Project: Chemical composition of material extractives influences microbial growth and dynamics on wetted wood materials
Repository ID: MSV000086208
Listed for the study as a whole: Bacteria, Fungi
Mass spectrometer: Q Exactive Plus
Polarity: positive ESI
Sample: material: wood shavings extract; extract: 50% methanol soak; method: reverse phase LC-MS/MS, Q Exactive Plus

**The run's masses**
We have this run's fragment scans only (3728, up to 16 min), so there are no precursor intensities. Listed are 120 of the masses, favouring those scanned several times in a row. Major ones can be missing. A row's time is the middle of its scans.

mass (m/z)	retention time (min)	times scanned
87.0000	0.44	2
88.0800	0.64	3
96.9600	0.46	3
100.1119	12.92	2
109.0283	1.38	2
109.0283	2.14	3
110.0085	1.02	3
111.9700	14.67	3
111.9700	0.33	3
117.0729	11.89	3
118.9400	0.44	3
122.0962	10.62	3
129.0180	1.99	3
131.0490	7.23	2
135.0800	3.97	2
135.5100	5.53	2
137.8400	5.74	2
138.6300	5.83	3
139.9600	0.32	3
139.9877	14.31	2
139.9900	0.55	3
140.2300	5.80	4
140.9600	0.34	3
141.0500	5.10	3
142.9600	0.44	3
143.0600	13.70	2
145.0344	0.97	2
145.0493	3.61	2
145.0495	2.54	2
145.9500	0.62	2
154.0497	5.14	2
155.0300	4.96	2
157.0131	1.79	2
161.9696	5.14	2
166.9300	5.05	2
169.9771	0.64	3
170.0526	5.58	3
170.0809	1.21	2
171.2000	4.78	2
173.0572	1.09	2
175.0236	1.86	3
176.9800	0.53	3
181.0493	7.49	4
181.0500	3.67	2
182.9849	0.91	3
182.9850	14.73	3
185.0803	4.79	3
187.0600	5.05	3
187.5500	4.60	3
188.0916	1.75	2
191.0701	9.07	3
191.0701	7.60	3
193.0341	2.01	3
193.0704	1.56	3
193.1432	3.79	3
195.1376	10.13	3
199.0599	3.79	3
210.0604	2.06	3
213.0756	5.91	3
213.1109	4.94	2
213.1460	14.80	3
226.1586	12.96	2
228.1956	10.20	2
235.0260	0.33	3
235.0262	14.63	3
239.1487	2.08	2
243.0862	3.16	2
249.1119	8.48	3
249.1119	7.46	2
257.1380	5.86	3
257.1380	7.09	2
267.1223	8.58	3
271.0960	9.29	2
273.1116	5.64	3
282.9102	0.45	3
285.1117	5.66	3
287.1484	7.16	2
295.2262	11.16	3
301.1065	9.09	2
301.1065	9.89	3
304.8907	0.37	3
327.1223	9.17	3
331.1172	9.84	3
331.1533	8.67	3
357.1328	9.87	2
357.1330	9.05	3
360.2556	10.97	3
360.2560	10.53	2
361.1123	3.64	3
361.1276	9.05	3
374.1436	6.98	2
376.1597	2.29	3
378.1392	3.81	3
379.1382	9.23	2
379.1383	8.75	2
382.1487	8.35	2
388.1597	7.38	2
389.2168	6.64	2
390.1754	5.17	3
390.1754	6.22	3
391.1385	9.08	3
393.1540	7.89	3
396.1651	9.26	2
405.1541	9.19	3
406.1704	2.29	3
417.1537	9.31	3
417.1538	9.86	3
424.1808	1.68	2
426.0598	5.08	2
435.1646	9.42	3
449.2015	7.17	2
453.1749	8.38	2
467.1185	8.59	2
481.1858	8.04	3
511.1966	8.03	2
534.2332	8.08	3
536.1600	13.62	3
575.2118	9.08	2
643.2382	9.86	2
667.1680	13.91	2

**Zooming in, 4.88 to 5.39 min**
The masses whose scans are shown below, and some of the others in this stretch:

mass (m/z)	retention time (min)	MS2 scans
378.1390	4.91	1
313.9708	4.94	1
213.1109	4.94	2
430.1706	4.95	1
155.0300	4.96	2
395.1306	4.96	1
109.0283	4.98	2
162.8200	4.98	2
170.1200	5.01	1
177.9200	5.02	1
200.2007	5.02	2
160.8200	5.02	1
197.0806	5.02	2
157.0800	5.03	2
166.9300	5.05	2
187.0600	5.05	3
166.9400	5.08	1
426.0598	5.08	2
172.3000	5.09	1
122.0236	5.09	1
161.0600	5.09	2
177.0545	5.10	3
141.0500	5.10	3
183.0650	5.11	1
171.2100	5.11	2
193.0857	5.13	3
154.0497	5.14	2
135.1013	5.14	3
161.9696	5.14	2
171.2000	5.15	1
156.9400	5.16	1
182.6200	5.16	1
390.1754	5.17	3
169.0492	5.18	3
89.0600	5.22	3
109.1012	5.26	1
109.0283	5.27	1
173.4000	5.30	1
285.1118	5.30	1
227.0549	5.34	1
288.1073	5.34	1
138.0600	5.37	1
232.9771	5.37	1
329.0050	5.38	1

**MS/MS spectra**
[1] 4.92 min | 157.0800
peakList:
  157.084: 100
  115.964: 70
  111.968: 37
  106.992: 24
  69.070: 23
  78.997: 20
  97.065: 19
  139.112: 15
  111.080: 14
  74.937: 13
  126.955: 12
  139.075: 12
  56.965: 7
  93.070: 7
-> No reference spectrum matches. No formula scored well. Fragments with one fitting formula: 93.070 C7H9+, 69.070 C5H9+.

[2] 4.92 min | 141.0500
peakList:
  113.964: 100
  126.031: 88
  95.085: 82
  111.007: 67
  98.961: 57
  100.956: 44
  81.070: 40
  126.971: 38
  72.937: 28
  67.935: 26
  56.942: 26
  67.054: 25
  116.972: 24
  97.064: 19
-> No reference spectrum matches. No formula scored well.

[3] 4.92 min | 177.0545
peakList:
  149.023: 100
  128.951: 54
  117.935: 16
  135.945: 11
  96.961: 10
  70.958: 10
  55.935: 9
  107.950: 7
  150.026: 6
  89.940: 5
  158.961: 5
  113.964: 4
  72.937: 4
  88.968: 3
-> [M+H-H2O]+ of C10H10O4; best candidate, uncertain: Monoethyl phthalate, CCOC(=O)c1ccccc1C(=O)O.
Chance of each structure for C10H10O4 [M+H-H2O]+: Monoethyl phthalate, CCOC(=O)c1ccccc1C(=O)O, p=52%; none of these, p=48%
Peak assignments: 149.023 C8H5O3+ (C2H4 lost)

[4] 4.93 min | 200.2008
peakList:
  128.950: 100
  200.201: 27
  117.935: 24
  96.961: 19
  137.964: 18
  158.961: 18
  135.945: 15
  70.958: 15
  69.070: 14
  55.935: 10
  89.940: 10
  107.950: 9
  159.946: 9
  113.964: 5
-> Best ion formula, uncertain: C12H26NO+. The call may need more than this one scan. Much of the strong signal is not assigned to this ion.

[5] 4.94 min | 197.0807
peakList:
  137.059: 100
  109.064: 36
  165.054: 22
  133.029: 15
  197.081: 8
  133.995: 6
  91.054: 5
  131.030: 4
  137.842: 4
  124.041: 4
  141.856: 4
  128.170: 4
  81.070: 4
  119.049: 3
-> The ion is C10H13O4+.
Peak assignments: 197.081 C10H13O4+ precursor; 165.054 C9H9O3+ (CH4O lost); 137.059 C8H9O2+ (C2H4O2 lost); 133.029 C8H5O2+; 109.064 C7H9O+ (C3H4O3 lost); 91.054 C7H7+

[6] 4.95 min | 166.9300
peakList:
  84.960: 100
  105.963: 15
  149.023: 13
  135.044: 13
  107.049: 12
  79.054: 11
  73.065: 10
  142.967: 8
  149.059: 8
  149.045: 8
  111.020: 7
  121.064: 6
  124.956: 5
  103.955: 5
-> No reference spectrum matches. No formula scored well.

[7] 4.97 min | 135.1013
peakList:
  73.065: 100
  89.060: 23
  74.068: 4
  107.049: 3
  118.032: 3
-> Likely 2-(2-Ethoxyethoxy)ethanol, CCOCCOCCO (C6H14O3, [M+H]+).
Chance of each structure for C6H14O3 [M+H]+: 2-(2-Ethoxyethoxy)ethanol, CCOCCOCCO, p=80%; none of these, p=20%
Peak assignments: 89.060 C4H9O2+ (C2H6O lost); 73.065 C4H9O+ (C2H6O2 lost)

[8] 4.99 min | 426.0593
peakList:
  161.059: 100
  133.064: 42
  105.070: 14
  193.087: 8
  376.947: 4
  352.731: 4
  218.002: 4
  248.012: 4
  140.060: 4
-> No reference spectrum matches. Candidate ion formulas, none certain: C19H17NNaO7S+, score 0.10. Fragments with one fitting formula: 105.070 C8H9+.

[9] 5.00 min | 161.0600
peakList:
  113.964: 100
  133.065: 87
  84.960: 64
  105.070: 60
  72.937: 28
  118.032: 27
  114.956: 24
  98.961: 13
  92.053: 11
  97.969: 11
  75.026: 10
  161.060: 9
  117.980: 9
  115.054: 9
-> Best ion formula, uncertain: C10H9O2+. Much of the strong signal is not assigned to this ion.

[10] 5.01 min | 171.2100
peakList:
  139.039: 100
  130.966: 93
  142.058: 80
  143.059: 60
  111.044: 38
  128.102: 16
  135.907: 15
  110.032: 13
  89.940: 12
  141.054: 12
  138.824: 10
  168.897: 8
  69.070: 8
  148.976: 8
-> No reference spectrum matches. No formula scored well.

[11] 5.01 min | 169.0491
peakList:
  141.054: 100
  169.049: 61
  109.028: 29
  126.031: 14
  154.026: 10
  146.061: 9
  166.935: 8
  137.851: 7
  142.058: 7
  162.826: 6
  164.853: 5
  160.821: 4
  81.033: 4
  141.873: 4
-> Likely formula C8H8O4 ([M+H]+, ion C8H9O4+).
Chance of each structure for C8H8O4 [M+H]+: 2,6-Dimethoxyquinone, COC1=CC(=O)C=C(OC)C1=O, p=34%; (4-methoxy-6-oxocyclohexa-1,3-dien-1-yl) formate, COC1=CC=C(OC=O)C(=O)C1, p=5%; none of these, p=61%
Peak assignments: 169.049 C8H9O4+ precursor; 141.054 C7H9O3+ (CO lost); 126.031 C6H6O3+•; 109.028 C6H5O2+ (C2H4O2 lost); 81.033 C5H5O+ (C3H4O3 lost)

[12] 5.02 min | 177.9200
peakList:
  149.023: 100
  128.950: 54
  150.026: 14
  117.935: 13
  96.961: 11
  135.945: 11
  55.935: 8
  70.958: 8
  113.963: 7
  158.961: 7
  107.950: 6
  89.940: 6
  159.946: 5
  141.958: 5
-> Likely inorganic or metal-containing ion.

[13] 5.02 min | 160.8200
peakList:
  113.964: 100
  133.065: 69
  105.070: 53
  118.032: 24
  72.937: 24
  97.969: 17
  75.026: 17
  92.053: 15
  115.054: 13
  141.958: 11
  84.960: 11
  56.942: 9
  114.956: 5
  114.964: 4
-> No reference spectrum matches. No formula scored well.

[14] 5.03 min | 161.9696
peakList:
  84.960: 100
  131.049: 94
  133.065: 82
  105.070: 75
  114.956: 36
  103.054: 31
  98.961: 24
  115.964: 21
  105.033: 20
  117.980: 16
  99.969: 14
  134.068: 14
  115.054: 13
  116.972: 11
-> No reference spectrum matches. No formula scored well. Mass differences fit CO2 to 117.980, CH2O2 to 115.964.

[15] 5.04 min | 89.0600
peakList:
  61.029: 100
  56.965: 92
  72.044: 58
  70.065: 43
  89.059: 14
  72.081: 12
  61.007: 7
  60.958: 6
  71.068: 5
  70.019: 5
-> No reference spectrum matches. No formula scored well. Mass differences fit C2H4 to 61.029. Fragments with one fitting formula: 61.029 C2H5O2+.

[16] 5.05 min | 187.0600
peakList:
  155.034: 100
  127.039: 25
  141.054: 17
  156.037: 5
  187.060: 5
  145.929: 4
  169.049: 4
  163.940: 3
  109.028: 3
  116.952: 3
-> Likely formula C8H10O5 ([M+H]+, ion C8H11O5+).
Chance of each structure for C8H10O5 [M+H]+: 5,6-dimethoxybenzene-1,2,4-triol, COc1c(O)cc(O)c(O)c1OC, p=8%; 3,6-dimethoxybenzene-1,2,4-triol, COc1cc(O)c(OC)c(O)c1O (in silico), p=7%; 2,4-dimethoxybenzene-1,3,5-triol, COc1c(O)cc(O)c(OC)c1O, p=4%; 4R-Talactone B, COC(=O)CC1=C(O)C(=O)OC1C, p=4%; none of these, p=77%
Peak assignments: 187.060 C8H11O5+ precursor; 155.034 C7H7O4+ (CH4O lost); 141.054 C7H9O3+ (CH2O2 lost); 127.039 C6H7O3+ (C2H4O2 lost)

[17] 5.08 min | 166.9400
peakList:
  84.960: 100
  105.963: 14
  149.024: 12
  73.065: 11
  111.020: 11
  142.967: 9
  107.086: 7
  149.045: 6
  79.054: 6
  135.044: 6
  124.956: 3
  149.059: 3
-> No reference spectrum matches. No formula scored well.

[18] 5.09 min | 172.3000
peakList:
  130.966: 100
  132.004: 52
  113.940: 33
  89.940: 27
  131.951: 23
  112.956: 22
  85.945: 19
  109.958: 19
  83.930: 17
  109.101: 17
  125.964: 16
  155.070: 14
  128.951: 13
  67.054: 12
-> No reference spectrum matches. No formula scored well.

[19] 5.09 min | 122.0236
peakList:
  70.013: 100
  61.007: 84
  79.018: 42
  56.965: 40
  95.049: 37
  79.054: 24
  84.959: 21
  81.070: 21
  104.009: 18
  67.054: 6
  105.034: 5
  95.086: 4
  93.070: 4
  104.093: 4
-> The ion is C6H4NO2+. Much of the strong signal is not assigned to this ion.

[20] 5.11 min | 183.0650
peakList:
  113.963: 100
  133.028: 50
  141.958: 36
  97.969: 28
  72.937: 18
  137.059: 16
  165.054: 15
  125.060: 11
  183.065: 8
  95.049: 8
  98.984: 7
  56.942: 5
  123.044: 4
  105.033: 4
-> Likely formula C9H10O4 ([M+H]+, ion C9H11O4+). Much of the strong signal is not assigned to this ion.

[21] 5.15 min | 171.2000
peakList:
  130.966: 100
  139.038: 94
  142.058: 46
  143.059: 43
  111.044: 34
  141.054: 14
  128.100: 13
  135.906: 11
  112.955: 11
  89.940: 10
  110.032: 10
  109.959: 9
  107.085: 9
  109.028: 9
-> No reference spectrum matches. No formula scored well.

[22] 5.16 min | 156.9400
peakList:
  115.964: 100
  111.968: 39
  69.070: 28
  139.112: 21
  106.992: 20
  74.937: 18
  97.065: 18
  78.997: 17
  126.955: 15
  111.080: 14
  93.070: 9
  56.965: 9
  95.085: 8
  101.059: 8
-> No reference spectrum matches. No formula scored well.

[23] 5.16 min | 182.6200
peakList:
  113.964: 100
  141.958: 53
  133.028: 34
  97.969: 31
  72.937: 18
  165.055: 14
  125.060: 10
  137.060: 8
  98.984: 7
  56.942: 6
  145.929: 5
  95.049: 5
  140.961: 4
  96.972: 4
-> Likely inorganic or metal-containing ion.

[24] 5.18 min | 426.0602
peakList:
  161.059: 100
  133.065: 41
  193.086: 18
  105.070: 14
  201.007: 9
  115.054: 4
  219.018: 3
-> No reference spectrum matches. Candidate ion formulas, none certain: C19H17NNaO7S+, score 0.18. Fragments with one fitting formula: 105.070 C8H9+.

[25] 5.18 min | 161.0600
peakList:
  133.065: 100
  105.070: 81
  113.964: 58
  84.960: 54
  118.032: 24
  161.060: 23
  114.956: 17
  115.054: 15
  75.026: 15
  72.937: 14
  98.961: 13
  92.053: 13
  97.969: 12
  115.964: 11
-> Best ion formula, uncertain: C10H9O2+.

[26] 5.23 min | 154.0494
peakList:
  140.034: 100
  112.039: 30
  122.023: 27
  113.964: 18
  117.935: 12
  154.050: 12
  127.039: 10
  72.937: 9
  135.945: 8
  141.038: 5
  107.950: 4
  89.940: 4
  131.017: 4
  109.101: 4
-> Likely formula C7H7NO3 ([M+H]+, ion C7H8NO3+).
Peak assignments: 154.050 C7H8NO3+ precursor; 140.034 C6H6NO3+ (CH2 lost); 127.039 C6H7O3+ (HCN lost); 122.023 C6H4NO2+ (CH4O lost); 112.039 C5H6NO2+ (C2H2O lost)

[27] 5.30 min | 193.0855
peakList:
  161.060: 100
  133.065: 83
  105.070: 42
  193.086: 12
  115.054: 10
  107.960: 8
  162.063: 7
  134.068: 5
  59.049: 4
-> The ion is C11H13O3+. Likely class: Phenols.
Peak assignments: 193.086 C11H13O3+ precursor; 161.060 C10H9O2+ (CH4O lost); 133.065 C9H9O+ (C2H4O2 lost); 115.054 C9H7+ (C2H6O3 lost); 105.070 C8H9+ (C3H4O3 lost)

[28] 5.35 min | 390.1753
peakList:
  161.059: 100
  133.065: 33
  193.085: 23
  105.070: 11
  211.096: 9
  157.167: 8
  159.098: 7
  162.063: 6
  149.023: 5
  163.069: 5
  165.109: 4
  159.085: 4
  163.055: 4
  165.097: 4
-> C17H24O9, [M+NH4]+: Syringin or an isomer (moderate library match). COc1cc(C=CCO)cc(OC)c1OC1OC(CO)C(O)C(O)C1O.
Peak assignments: 211.096 C11H15O4+; 193.085 C11H13O3+; 161.059 C10H9O2+; 133.065 C9H9O+; 105.070 C8H9+

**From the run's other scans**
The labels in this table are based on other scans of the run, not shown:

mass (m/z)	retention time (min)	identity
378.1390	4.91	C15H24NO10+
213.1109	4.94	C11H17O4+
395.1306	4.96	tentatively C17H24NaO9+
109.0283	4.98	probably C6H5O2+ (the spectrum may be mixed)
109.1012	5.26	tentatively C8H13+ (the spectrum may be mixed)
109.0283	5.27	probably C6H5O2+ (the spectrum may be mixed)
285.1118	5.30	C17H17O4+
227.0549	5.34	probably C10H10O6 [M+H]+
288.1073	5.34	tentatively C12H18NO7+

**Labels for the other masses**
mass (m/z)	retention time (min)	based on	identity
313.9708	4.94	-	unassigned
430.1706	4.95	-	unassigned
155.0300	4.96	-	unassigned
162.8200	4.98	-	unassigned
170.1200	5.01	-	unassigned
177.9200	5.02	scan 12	probably an inorganic or metal-containing ion
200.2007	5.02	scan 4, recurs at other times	tentatively C12H26NO+ (the spectrum may be mixed) (perhaps background, or a peak's tail)
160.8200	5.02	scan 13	unassigned
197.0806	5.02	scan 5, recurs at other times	C10H13O4+ (perhaps background, or a peak's tail)
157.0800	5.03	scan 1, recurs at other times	unassigned (perhaps background, or a peak's tail)
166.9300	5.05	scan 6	unassigned
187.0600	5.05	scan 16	probably C8H10O5 [M+H]+
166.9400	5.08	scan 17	unassigned
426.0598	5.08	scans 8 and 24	unassigned
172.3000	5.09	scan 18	unassigned
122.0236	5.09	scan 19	probably C6H4NO2+ (the spectrum may be mixed)
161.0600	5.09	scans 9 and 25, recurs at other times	tentatively C10H9O2+ (the spectrum may be mixed) (perhaps background, or a peak's tail)
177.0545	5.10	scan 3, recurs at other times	tentatively Monoethyl phthalate, C10H10O4 [M+H-H2O]+, usually a lab contaminant (perhaps background, or a peak's tail)
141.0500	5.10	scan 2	unassigned
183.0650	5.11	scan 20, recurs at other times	probably C9H10O4 [M+H]+ (the spectrum may be mixed) (perhaps background, or a peak's tail)
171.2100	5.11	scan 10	unassigned
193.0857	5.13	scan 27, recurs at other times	C11H13O3+ (perhaps background, or a peak's tail)
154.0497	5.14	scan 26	probably C7H7NO3 [M+H]+
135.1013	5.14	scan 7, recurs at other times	likely 2-(2-Ethoxyethoxy)ethanol, C6H14O3 [M+H]+, usually a lab contaminant (perhaps background, or a peak's tail)
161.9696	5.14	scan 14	unassigned
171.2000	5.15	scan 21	unassigned
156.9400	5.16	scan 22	unassigned
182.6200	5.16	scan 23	probably an inorganic or metal-containing ion
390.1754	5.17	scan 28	tentatively Syringin or an isomer, C17H24O9 [M+NH4]+
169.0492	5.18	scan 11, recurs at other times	probably C8H8O4 [M+H]+ (perhaps background, or a peak's tail)
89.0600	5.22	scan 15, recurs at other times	unassigned (perhaps background, or a peak's tail)
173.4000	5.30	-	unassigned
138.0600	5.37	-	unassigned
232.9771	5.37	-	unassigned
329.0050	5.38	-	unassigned